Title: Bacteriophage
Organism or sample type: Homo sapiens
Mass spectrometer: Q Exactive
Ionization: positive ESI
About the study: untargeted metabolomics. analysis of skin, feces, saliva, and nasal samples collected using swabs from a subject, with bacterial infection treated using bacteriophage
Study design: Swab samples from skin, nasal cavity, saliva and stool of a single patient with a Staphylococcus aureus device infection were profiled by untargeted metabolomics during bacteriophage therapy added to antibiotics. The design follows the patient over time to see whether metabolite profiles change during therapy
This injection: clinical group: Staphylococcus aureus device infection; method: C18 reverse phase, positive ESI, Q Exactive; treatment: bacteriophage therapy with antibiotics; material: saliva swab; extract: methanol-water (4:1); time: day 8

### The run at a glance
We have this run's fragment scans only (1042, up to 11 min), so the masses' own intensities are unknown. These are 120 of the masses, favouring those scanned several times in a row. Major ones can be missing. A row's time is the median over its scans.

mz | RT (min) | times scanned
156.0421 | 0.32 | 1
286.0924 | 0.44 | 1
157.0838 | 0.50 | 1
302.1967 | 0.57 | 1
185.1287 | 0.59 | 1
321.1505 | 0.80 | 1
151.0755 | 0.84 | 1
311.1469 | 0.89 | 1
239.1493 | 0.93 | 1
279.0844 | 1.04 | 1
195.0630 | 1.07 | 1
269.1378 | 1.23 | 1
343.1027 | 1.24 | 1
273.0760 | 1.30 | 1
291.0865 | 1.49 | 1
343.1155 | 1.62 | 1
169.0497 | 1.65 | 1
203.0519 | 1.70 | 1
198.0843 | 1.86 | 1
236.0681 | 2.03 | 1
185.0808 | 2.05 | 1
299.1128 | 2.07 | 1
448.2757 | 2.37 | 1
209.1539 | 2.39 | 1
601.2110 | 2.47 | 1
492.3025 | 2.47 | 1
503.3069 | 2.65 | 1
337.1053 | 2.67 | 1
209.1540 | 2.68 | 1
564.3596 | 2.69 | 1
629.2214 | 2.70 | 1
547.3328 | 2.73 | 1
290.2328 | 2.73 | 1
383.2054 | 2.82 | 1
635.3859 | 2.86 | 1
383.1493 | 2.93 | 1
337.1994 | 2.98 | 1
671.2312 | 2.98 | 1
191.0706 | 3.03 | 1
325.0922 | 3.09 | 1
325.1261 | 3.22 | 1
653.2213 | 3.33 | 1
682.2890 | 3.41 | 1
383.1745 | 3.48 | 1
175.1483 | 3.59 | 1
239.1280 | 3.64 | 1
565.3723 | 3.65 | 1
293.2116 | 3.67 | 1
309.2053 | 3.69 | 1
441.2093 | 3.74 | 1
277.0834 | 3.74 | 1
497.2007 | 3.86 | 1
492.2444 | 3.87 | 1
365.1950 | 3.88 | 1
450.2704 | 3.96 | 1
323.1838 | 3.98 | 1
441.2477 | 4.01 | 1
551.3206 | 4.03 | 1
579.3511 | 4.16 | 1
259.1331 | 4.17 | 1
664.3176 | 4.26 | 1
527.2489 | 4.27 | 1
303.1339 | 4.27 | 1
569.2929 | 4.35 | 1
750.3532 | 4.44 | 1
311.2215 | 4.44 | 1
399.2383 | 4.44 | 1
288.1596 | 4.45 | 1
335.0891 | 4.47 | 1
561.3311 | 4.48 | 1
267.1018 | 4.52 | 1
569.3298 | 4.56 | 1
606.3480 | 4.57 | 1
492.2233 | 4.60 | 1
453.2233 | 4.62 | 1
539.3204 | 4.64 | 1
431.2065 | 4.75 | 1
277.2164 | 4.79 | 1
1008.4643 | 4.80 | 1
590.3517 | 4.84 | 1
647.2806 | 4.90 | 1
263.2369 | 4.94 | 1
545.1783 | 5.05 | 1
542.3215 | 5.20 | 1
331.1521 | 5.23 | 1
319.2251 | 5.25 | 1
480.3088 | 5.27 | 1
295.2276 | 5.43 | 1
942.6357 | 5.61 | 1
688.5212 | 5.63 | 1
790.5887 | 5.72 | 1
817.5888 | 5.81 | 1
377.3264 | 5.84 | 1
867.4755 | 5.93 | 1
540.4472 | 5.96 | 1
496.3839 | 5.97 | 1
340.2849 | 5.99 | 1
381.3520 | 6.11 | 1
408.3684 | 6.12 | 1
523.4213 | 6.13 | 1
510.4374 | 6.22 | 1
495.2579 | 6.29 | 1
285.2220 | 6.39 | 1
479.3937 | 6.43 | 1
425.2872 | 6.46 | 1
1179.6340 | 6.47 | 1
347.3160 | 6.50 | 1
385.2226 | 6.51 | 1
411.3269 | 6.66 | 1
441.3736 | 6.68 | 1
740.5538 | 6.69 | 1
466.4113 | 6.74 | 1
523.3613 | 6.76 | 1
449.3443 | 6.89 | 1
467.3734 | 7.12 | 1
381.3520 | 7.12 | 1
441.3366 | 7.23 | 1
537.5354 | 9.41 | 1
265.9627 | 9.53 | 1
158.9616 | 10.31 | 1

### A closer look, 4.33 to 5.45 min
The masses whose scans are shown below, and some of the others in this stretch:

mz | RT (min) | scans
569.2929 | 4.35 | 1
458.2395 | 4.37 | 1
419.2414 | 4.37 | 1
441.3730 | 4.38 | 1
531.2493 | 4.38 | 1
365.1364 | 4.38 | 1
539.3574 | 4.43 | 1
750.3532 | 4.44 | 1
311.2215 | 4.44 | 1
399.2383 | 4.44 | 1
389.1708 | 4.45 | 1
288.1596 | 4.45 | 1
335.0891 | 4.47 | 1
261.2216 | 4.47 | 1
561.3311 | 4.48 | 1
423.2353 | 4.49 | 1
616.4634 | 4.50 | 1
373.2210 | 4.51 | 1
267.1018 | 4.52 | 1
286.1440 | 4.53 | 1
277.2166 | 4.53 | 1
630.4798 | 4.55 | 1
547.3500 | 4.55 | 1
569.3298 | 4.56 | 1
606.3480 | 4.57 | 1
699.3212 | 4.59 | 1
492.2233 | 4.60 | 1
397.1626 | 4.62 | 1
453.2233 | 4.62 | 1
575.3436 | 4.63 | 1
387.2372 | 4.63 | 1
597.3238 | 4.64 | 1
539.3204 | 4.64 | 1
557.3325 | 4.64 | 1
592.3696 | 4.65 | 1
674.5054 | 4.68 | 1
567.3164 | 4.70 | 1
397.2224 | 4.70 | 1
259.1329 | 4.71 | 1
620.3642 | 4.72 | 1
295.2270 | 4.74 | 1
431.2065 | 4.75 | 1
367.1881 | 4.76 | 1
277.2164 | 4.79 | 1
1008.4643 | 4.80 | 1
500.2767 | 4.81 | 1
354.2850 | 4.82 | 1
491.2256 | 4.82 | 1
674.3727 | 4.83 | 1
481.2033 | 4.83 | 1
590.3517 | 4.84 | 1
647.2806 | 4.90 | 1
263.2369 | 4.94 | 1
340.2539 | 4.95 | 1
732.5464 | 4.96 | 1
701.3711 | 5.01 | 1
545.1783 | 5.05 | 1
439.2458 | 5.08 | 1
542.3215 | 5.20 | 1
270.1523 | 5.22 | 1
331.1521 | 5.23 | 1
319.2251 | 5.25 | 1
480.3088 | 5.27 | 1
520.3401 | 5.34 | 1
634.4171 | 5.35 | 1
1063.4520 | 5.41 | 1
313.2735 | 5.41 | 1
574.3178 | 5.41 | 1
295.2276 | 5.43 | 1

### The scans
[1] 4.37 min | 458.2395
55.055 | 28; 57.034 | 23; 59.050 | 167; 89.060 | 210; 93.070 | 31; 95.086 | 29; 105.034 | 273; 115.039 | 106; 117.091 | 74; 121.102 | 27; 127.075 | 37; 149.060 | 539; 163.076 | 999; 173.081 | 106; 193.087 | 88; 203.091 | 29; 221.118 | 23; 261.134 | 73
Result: Likely formula C22H32O9 ([M+NH4]+, ion C22H36NO9+). Class: Benzene and substituted derivatives.
Annotated peaks: 261.134 C12H21O6+; 193.087 C11H13O3+; 173.081 C8H13O4+; 163.076 C10H11O2+; 149.060 C9H9O2+; 117.091 C6H13O2+; 115.039 C5H7O3+; 105.034 C7H5O+; 89.060 C4H9O2+; 59.050 C3H7O+

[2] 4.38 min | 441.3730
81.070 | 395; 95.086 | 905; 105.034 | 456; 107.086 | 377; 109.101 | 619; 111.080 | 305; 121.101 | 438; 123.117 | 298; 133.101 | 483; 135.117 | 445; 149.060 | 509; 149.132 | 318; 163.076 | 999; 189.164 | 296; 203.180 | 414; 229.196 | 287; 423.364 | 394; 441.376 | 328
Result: Composition C30H49O2+; not identified further. Class: Prenol lipids.
Annotated peaks: 441.376 C30H49O2+ precursor; 423.364 C30H47O+ (loss of H2O); 229.196 C17H25+; 203.180 C15H23+; 189.164 C14H21+; 163.076 C10H11O2+; 149.132 C11H17+; 149.060 C9H9O2+; 135.117 C10H15+; 133.101 C10H13+; 123.117 C9H15+; 121.101 C9H13+; 111.080 C7H11O+; 109.101 C8H13+; 107.086 C8H11+; 105.034 C7H5O+; 95.086 C7H11+; 81.070 C6H9+

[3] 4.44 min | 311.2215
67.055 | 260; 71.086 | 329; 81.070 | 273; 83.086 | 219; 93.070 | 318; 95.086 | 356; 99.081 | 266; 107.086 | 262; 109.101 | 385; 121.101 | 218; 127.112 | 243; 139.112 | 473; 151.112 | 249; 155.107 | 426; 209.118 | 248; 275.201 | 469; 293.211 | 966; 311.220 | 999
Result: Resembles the [M+H-H2O]+ spectrum of 8-hydroxy-8-(3-octyloxiran-2-yl)octanoic acid (CCCCCCCCC1OC1C(O)CCCCCCC(=O)O, m/z 297.2424); the precursor differs by +O -H2. (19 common, 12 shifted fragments) That gives C18H31O4+. The link is tentative.
Annotated peaks: 311.220 C18H31O4+ precursor; 293.211 C18H29O3+ (loss of H2O); 275.201 C18H27O2+ (loss of 2 H2O); 155.107 C9H15O2+; 151.112 C10H15O+; 121.101 C9H13+; 109.101 C8H13+; 107.086 C8H11+; 99.081 C6H11O+; 95.086 C7H11+; 93.070 C7H9+; 83.086 C6H11+; 81.070 C6H9+; 71.086 C5H11+; 67.055 C5H7+

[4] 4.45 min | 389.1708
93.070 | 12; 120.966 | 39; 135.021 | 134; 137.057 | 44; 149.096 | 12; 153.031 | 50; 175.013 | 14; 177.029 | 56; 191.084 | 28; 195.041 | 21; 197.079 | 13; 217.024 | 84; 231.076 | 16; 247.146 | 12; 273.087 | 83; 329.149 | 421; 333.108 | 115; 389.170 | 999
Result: Likely formula C16H31O7P ([M+Na]+, ion C16H31NaO7P+).
Annotated peaks: 389.170 C16H31NaO7P+ precursor; 333.108 C12H23NaO7P+ (loss of C4H8); 329.149 C14H27NaO5P+ (loss of C2H4O2); 273.087 C10H19NaO5P+; 217.024 C6H11NaO5P+; 177.029 C4H11NaO4P+; 137.057 C6H10NaO2+

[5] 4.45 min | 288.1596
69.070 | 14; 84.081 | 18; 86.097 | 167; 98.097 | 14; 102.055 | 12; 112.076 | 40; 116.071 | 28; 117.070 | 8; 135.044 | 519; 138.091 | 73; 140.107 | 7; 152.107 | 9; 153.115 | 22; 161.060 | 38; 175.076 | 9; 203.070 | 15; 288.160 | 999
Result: C17H21NO3, seen as [M+H]+. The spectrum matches Piperanine, O=C(C=CCCc1ccc2c(c1)OCO2)N1CCCCC1 (MSI level 2). Belongs to Organoheterocyclic compounds > Benzodioxoles.
Annotated peaks: 288.160 C17H22NO3+ precursor; 203.070 C12H11O3+ from *C(=O)C=CCCc1ccc2c(c1)OCO2; 175.076 C11H11O2+ from *C=CCCc1ccc2c(c1)OCO2; 161.060 C10H9O2+; 152.107 C9H14NO+ from *CC=CC(=O)N1CCCCC1; 140.107 C8H14NO+ from *C=CC(=O)N1CCCCC1; 138.091 C8H12NO+ from *C=CC(=O)N1CCCCC1; 135.044 C8H7O2+ methylenedioxybenzyl or methoxybenzoyl; 117.070 C9H9+; 112.076 C6H10NO+ from *C(=O)N1CCCCC1; 98.097 C6H12N+; 86.097 C5H12N+ from *N1CCCCC1; 84.081 C5H10N+ tetrahydropyridinium (piperidine type); 69.070 C5H9+

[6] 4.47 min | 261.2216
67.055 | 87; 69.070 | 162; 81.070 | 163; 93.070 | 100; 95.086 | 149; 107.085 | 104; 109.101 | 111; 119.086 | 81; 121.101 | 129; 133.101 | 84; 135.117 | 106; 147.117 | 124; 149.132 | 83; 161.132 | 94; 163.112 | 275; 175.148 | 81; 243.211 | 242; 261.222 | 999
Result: Composition C18H29O+; not identified further.
Annotated peaks: 261.222 C18H29O+ precursor; 243.211 C18H27+ (loss of H2O); 175.148 C13H19+ (loss of C5H10O); 163.112 C11H15O+ (loss of C7H14); 161.132 C12H17+; 149.132 C11H17+; 147.117 C11H15+; 135.117 C10H15+; 133.101 C10H13+; 121.101 C9H13+; 119.086 C9H11+; 109.101 C8H13+; 107.085 C8H11+; 95.086 C7H11+; 93.070 C7H9+; 81.070 C6H9+; 69.070 C5H9+; 67.055 C5H7+

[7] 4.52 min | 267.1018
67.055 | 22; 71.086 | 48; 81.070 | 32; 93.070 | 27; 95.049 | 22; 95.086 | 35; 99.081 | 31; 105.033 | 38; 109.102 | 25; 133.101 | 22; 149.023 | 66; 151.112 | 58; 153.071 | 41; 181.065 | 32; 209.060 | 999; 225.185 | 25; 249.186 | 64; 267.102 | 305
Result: Composition C17H15O3+; not identified further.
Annotated peaks: 267.102 C17H15O3+ precursor; 209.060 C14H9O2+ (loss of C3H6O); 153.071 C12H9+; 149.023 C8H5O3+

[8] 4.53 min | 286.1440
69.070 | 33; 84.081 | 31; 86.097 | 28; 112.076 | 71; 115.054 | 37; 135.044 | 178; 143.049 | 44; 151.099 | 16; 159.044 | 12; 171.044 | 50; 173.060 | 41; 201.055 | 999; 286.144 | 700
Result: [M+H]+, C17H19NO3, O=C(C=CC=Cc1ccc2c(c1)OCO2)N1CCCCC1, Piperine [level 2]. Compound class: Alkaloids and derivatives.
Annotated peaks: 286.144 C17H20NO3+ precursor; 201.055 C12H9O3+ from *C(=O)C=CC=Cc1ccc2c(c1)OCO2; 173.060 C11H9O2+ from *C=CC=Cc1ccc2c(c1)OCO2; 171.044 C11H7O2+; 159.044 C10H7O2+; 143.049 C10H7O+; 135.044 C8H7O2+; 115.054 C9H7+; 112.076 C6H10NO+ from *C(=O)N1CCCCC1; 86.097 C5H12N+ from *N1CCCCC1; 84.081 C5H10N+ tetrahydropyridinium (piperidine type); 69.070 C5H9+

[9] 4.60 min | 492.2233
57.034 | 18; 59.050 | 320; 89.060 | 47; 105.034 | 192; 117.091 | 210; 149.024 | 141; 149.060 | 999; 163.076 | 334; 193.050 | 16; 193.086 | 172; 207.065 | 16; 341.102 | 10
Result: Likely formula C25H30O9 ([M+NH4]+, ion C25H34NO9+). Class: Benzene and substituted derivatives.
Annotated peaks: 193.086 C11H13O3+; 163.076 C10H11O2+; 149.060 C9H9O2+; 149.024 C8H5O3+; 117.091 C6H13O2+; 105.034 C7H5O+; 89.060 C4H9O2+; 59.050 C3H7O+

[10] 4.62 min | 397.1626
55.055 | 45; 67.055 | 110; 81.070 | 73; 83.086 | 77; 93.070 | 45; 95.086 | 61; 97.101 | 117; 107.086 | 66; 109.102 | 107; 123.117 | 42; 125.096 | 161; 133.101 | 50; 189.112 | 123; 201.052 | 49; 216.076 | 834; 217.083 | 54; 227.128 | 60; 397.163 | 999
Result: [M+Na]+ of C21H26O6, probably C=CCc1cc(OC)c(OC(C)C(O)c2ccc(O)c(OC)c2)c(OC)c1.
Structure candidates for C21H26O6 [M+Na]+, most likely first: C=CCc1cc(OC)c(OC(C)C(O)c2ccc(O)c(OC)c2)c(OC)c1: 74%; not listed: 26%
Annotated peaks: 397.163 C21H26NaO6+ precursor; 227.128 C12H19O4+; 217.083 C11H14NaO3+; 216.076 C11H13NaO3+•; 201.052 C10H10NaO3+; 189.112 C9H17O4+; 133.101 C10H13+; 125.096 C8H13O+; 123.117 C9H15+; 109.102 C8H13+; 107.086 C8H11+; 97.101 C7H13+; 95.086 C7H11+; 93.070 C7H9+; 83.086 C6H11+; 81.070 C6H9+; 67.055 C5H7+; 55.055 C4H7+

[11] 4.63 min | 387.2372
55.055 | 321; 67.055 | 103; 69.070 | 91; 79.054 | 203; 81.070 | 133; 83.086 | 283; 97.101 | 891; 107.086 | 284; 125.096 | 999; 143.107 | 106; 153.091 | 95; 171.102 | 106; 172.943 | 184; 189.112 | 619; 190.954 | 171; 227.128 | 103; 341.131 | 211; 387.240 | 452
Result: Composition C20H35O7+; not identified further.
Annotated peaks: 387.240 C20H35O7+ precursor; 227.128 C12H19O4+; 189.112 C9H17O4+; 171.102 C9H15O3+; 153.091 C9H13O2+; 143.107 C8H15O2+; 125.096 C8H13O+; 107.086 C8H11+; 97.101 C7H13+; 83.086 C6H11+; 81.070 C6H9+; 79.054 C6H7+; 69.070 C5H9+; 67.055 C5H7+; 55.055 C4H7+

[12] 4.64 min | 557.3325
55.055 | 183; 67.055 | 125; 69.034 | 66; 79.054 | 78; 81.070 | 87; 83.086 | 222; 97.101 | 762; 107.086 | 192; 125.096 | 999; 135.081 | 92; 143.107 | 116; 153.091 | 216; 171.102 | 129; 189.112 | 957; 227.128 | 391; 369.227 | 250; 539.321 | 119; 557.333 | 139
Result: Composition C29H49O10+; not identified further.
Annotated peaks: 557.333 C29H49O10+ precursor; 539.321 C29H47O9+ (loss of H2O); 369.227 C20H33O6+; 227.128 C12H19O4+; 189.112 C9H17O4+; 171.102 C9H15O3+; 153.091 C9H13O2+; 143.107 C8H15O2+; 135.081 C9H11O+; 125.096 C8H13O+; 107.086 C8H11+; 97.101 C7H13+; 83.086 C6H11+; 81.070 C6H9+; 79.054 C6H7+; 69.034 C4H5O+; 67.055 C5H7+; 55.055 C4H7+

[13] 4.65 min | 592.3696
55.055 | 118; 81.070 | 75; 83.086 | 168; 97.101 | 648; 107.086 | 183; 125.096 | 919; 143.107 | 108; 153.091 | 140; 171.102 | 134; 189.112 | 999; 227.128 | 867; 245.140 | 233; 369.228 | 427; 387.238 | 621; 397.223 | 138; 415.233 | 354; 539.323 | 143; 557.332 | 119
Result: Likely formula C29H50O11 ([M+NH4]+, ion C29H54NO11+).
Annotated peaks: 557.332 C29H49O10+ (loss of H2O + NH3); 539.323 C29H47O9+ (loss of 2 H2O + NH3); 415.233 C21H35O8+; 387.238 C20H35O7+; 369.228 C20H33O6+; 245.140 C12H21O5+; 227.128 C12H19O4+; 189.112 C9H17O4+; 171.102 C9H15O3+; 153.091 C9H13O2+; 143.107 C8H15O2+; 125.096 C8H13O+; 107.086 C8H11+; 97.101 C7H13+; 83.086 C6H11+; 81.070 C6H9+; 55.055 C4H7+

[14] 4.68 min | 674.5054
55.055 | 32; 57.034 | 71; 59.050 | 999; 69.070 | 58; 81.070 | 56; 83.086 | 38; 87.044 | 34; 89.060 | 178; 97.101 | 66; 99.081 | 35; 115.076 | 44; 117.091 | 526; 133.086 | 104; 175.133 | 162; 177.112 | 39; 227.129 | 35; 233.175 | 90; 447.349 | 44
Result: PPG (11), CC(O)COC(C)COC(C)COC(C)COC(C)COC(C)COC(C)COC(C)COC(C)COC(C)COC(C)CO; C33H68O12, [M+NH4]+. No standard was run. Class: Organooxygen compounds.
Structure candidates for C33H68O12 [M+NH4]+, most likely first: PPG (11), CC(O)COC(C)COC(C)COC(C)COC(C)COC(C)COC(C)COC(C)COC(C)COC(C)COC(C)CO: 90%; not listed: 10%
Annotated peaks: 233.175 C12H25O4+; 175.133 C9H19O3+; 133.086 C6H13O3+; 117.091 C6H13O2+; 115.076 C6H11O2+; 97.101 C7H13+; 89.060 C4H9O2+ from *COC(C)CO; 81.070 C6H9+; 69.070 C5H9+; 59.050 C3H7O+; 57.034 C3H5O+

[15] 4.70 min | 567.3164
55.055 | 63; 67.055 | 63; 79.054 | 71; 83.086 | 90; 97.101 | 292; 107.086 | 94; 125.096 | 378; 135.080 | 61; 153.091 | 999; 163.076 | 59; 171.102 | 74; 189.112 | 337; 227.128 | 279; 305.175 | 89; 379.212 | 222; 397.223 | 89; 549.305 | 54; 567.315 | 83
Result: Tentative composition C30H47O10+. Another ion of the same compound would help confirm this.
Annotated peaks: 567.315 C30H47O10+ precursor; 549.305 C30H45O9+ (loss of H2O); 397.223 C21H33O7+; 379.212 C21H31O6+; 305.175 C18H25O4+; 227.128 C12H19O4+; 189.112 C9H17O4+; 171.102 C9H15O3+; 163.076 C10H11O2+; 153.091 C9H13O2+; 135.080 C9H11O+; 125.096 C8H13O+; 107.086 C8H11+; 97.101 C7H13+; 83.086 C6H11+; 79.054 C6H7+; 67.055 C5H7+; 55.055 C4H7+

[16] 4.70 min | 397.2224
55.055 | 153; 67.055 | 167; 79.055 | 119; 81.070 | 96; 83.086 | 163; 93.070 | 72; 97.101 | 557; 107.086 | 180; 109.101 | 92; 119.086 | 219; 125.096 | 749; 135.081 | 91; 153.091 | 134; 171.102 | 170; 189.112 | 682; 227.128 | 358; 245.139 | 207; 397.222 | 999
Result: Tentative composition C21H33O7+. Another ion of the same compound would help confirm this.
Annotated peaks: 397.222 C21H33O7+ precursor; 245.139 C12H21O5+; 227.128 C12H19O4+; 189.112 C9H17O4+; 171.102 C9H15O3+; 153.091 C9H13O2+; 135.081 C9H11O+; 125.096 C8H13O+; 119.086 C9H11+; 109.101 C8H13+; 107.086 C8H11+; 97.101 C7H13+; 93.070 C7H9+; 83.086 C6H11+; 81.070 C6H9+; 79.055 C6H7+; 67.055 C5H7+; 55.055 C4H7+

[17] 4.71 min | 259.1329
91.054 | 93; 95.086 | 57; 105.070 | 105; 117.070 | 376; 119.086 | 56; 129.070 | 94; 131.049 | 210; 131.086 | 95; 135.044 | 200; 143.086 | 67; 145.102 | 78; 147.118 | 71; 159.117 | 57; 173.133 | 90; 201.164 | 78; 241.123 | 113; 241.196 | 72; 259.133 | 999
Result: Composition C16H19O3+; not identified further.
Annotated peaks: 259.133 C16H19O3+ precursor; 241.123 C16H17O2+ (loss of H2O); 173.133 C13H17+ (loss of C3H2O3); 159.117 C12H15+; 147.118 C11H15+; 145.102 C11H13+; 143.086 C11H11+; 135.044 C8H7O2+; 131.086 C10H11+; 131.049 C9H7O+; 129.070 C10H9+; 119.086 C9H11+; 117.070 C9H9+; 105.070 C8H9+; 95.086 C7H11+; 91.054 C7H7+

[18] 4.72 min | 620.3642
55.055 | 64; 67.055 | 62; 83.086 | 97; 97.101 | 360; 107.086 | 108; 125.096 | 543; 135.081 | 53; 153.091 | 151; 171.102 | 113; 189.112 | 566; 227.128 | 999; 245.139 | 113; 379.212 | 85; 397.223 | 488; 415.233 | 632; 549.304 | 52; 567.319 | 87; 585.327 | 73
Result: Tentative composition C30H54NO12+.
Annotated peaks: 585.327 C30H49O11+ (loss of H2O + NH3); 567.319 C30H47O10+ (loss of 2 H2O + NH3); 415.233 C21H35O8+; 397.223 C21H33O7+; 245.139 C12H21O5+; 227.128 C12H19O4+; 189.112 C9H17O4+; 171.102 C9H15O3+; 153.091 C9H13O2+; 135.081 C9H11O+; 125.096 C8H13O+; 107.086 C8H11+; 97.101 C7H13+; 83.086 C6H11+; 67.055 C5H7+; 55.055 C4H7+

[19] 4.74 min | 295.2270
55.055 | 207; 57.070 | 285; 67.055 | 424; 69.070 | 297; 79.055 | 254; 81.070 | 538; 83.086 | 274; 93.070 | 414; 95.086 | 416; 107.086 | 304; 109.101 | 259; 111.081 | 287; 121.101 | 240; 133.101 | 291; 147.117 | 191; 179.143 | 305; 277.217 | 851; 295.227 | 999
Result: Composition C18H31O3+; not identified further.
Annotated peaks: 295.227 C18H31O3+ precursor; 277.217 C18H29O2+ (loss of H2O); 179.143 C12H19O+; 147.117 C11H15+; 133.101 C10H13+; 121.101 C9H13+; 111.081 C7H11O+; 109.101 C8H13+; 107.086 C8H11+; 95.086 C7H11+; 93.070 C7H9+; 83.086 C6H11+; 81.070 C6H9+; 79.055 C6H7+; 69.070 C5H9+; 67.055 C5H7+; 57.070 C4H9+; 55.055 C4H7+

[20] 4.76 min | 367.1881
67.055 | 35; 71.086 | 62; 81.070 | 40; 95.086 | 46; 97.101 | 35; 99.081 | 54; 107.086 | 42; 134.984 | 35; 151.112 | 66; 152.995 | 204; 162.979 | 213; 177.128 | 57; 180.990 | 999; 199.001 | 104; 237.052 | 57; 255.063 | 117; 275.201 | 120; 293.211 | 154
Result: Likely formula C16H31O7P ([M+H]+, ion C16H32O7P+).
Annotated peaks: 255.063 C8H16O7P+; 237.052 C8H14O6P+; 199.001 C4H8O7P+; 180.990 C4H6O6P+; 177.128 C12H17O+; 162.979 C4H4O5P+; 152.995 C3H6O5P+; 151.112 C10H15O+; 107.086 C8H11+; 99.081 C6H11O+; 95.086 C7H11+; 81.070 C6H9+; 71.086 C5H11+

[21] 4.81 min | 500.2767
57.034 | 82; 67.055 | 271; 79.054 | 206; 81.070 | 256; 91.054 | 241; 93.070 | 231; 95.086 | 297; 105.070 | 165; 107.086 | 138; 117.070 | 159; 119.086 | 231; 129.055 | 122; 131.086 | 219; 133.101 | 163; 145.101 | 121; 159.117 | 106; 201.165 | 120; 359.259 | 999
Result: Lipid: LPE 20:5 (C25H42NO7P, [M+H]+).
Annotated peaks: 359.259 C23H35O3+; 201.165 C15H21+; 159.117 C12H15+; 145.101 C11H13+; 133.101 C10H13+; 131.086 C10H11+; 129.055 C6H9O3+; 119.086 C9H11+; 117.070 C9H9+; 107.086 C8H11+; 105.070 C8H9+; 95.086 C7H11+; 93.070 C7H9+; 91.054 C7H7+; 81.070 C6H9+; 79.054 C6H7+; 67.055 C5H7+; 57.034 C3H5O+

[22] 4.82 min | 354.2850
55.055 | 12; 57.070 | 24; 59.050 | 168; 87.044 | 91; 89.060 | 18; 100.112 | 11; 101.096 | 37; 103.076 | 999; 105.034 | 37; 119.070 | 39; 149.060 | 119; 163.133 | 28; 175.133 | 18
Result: Likely formula C17H36O6 ([M+NH4]+, ion C17H40NO6+). Class: Organooxygen compounds.
Structure candidates for C17H36O6 [M+NH4]+, most likely first: CCCCOCCOCCOCOCCOCCOCCCC: 42%; not listed: 58%
Annotated peaks: 103.076 C5H11O2+; 87.044 C4H7O2+; 59.050 C3H7O+

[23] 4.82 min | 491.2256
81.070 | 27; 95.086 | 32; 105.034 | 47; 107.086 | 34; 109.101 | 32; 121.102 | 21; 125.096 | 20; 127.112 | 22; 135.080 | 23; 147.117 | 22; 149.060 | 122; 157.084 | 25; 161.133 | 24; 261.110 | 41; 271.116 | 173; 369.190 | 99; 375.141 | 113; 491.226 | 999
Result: Likely formula C24H36O9 ([M+Na]+, ion C24H36NaO9+). Class: Benzene and substituted derivatives.
Annotated peaks: 491.226 C24H36NaO9+ precursor; 375.141 C18H24NaO7+; 369.190 C17H30NaO7+; 271.116 C11H20NaO6+; 261.110 C13H18NaO4+; 161.133 C12H17+; 157.084 C6H14NaO3+; 149.060 C9H9O2+; 147.117 C11H15+; 135.080 C9H11O+; 127.112 C8H15O+; 125.096 C8H13O+; 121.102 C9H13+; 109.101 C8H13+; 107.086 C8H11+; 105.034 C7H5O+; 95.086 C7H11+; 81.070 C6H9+

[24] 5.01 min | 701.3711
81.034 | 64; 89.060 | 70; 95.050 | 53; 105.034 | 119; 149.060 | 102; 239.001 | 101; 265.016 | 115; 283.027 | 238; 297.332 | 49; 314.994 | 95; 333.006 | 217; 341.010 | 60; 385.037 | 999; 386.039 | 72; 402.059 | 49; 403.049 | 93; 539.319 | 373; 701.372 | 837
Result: Tentative formulas, best first: C38H52F3N4O3S+, score 0.21. Losses from the precursor: C6H10O5 to 539.319. Small ions: 95.050 C6H7O+, 89.060 C4H9O2+, 81.034 C5H5O+.

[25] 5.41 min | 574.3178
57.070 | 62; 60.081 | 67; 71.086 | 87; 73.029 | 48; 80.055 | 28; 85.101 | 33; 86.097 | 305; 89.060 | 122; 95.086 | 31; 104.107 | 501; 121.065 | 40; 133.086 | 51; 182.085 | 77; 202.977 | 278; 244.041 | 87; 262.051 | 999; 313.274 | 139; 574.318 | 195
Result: Small ions: 133.086 C6H13O3+, 104.107 C5H14NO+, 89.060 C4H9O2+, 86.097 C5H12N+, 71.086 C5H11+, 60.081 C3H10N+, 57.070 C4H9+. Possible markers: 104.107 (choline).

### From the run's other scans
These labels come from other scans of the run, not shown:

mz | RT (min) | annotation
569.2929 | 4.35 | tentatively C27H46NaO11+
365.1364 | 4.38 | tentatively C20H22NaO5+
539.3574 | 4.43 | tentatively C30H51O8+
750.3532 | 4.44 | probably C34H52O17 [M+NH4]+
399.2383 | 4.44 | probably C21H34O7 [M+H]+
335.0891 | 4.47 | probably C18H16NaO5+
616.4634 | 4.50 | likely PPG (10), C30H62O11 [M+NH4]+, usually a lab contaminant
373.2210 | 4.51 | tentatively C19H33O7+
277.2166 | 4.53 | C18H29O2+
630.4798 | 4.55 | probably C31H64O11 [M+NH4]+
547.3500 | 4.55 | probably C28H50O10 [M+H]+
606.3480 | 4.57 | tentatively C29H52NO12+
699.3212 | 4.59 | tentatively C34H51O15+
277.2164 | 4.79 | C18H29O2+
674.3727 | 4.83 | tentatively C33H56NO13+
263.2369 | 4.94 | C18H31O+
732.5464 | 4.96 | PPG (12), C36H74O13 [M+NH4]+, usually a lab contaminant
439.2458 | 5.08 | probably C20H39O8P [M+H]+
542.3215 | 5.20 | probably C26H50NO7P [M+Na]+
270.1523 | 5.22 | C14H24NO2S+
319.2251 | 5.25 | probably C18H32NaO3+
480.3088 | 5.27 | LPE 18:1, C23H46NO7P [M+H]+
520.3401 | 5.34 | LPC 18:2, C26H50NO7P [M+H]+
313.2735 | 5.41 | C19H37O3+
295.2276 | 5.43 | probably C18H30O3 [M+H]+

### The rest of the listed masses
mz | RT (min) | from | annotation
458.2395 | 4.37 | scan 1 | probably C22H32O9 [M+NH4]+
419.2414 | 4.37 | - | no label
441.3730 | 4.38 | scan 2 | C30H49O2+
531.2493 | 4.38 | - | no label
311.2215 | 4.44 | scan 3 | C18H31O4+
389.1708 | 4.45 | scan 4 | probably C16H31O7P [M+Na]+
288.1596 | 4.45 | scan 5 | putatively Piperanine, C17H21NO3 [M+H]+
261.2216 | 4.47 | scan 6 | C18H29O+
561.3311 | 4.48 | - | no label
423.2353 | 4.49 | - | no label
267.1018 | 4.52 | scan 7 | C17H15O3+
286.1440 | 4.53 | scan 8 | putatively Piperine, C17H19NO3 [M+H]+
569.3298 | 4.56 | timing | probably [M+Na]+ of the molecule that gives 547.3500 (C28H50O10)
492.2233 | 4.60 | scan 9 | probably C25H30O9 [M+NH4]+
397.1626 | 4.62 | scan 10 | likely C=CCc1cc(OC)c(OC(C)C(O)c2ccc(O)c(OC)c2)c(OC)c1, C21H26O6 [M+Na]+
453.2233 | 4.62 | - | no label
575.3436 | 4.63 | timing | probably [M+H]+ of the molecule that gives 592.3696 (C29H50O11)
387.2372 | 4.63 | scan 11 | C20H35O7+
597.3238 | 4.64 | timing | probably [M+Na]+ of the molecule that gives 592.3696 (C29H50O11)
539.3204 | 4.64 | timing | probably [M+H-2H2O]+ of the molecule that gives 592.3696 (C29H50O11)
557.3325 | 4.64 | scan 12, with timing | probably [M+H-H2O]+ of the molecule that gives 592.3696 (C29H50O11)
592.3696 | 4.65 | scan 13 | probably C29H50O11 [M+NH4]+
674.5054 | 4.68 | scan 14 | PPG (11), C33H68O12 [M+NH4]+, usually a lab contaminant
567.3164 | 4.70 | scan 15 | tentatively C30H47O10+
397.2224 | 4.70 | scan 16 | tentatively C21H33O7+
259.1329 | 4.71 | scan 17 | C16H19O3+
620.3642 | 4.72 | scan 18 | tentatively C30H54NO12+
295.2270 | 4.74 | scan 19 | C18H31O3+
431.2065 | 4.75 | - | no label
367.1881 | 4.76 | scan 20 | probably C16H31O7P [M+H]+
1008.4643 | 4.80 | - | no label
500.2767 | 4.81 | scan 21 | LPE 20:5, C25H42NO7P [M+H]+
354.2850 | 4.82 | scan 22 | probably C17H36O6 [M+NH4]+
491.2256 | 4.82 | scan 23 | probably C24H36O9 [M+Na]+
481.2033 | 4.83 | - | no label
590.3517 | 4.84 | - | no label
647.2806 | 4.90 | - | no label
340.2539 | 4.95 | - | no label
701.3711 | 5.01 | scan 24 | no label
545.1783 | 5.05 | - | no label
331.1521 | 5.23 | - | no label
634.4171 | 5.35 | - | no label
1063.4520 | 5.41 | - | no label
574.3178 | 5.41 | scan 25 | no label

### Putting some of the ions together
- At 4.55 min, 2 masses probably come from one molecule, C28H50O10: 547.3500 [M+H]+ and 569.3298 [M+Na]+.
- At 4.65 min, 5 masses probably come from one molecule, C29H50O11: 592.3696 [M+NH4]+, 575.3436 [M+H]+, 597.3238 [M+Na]+, 557.3325 [M+H-H2O]+ and 539.3204 [M+H-2H2O]+.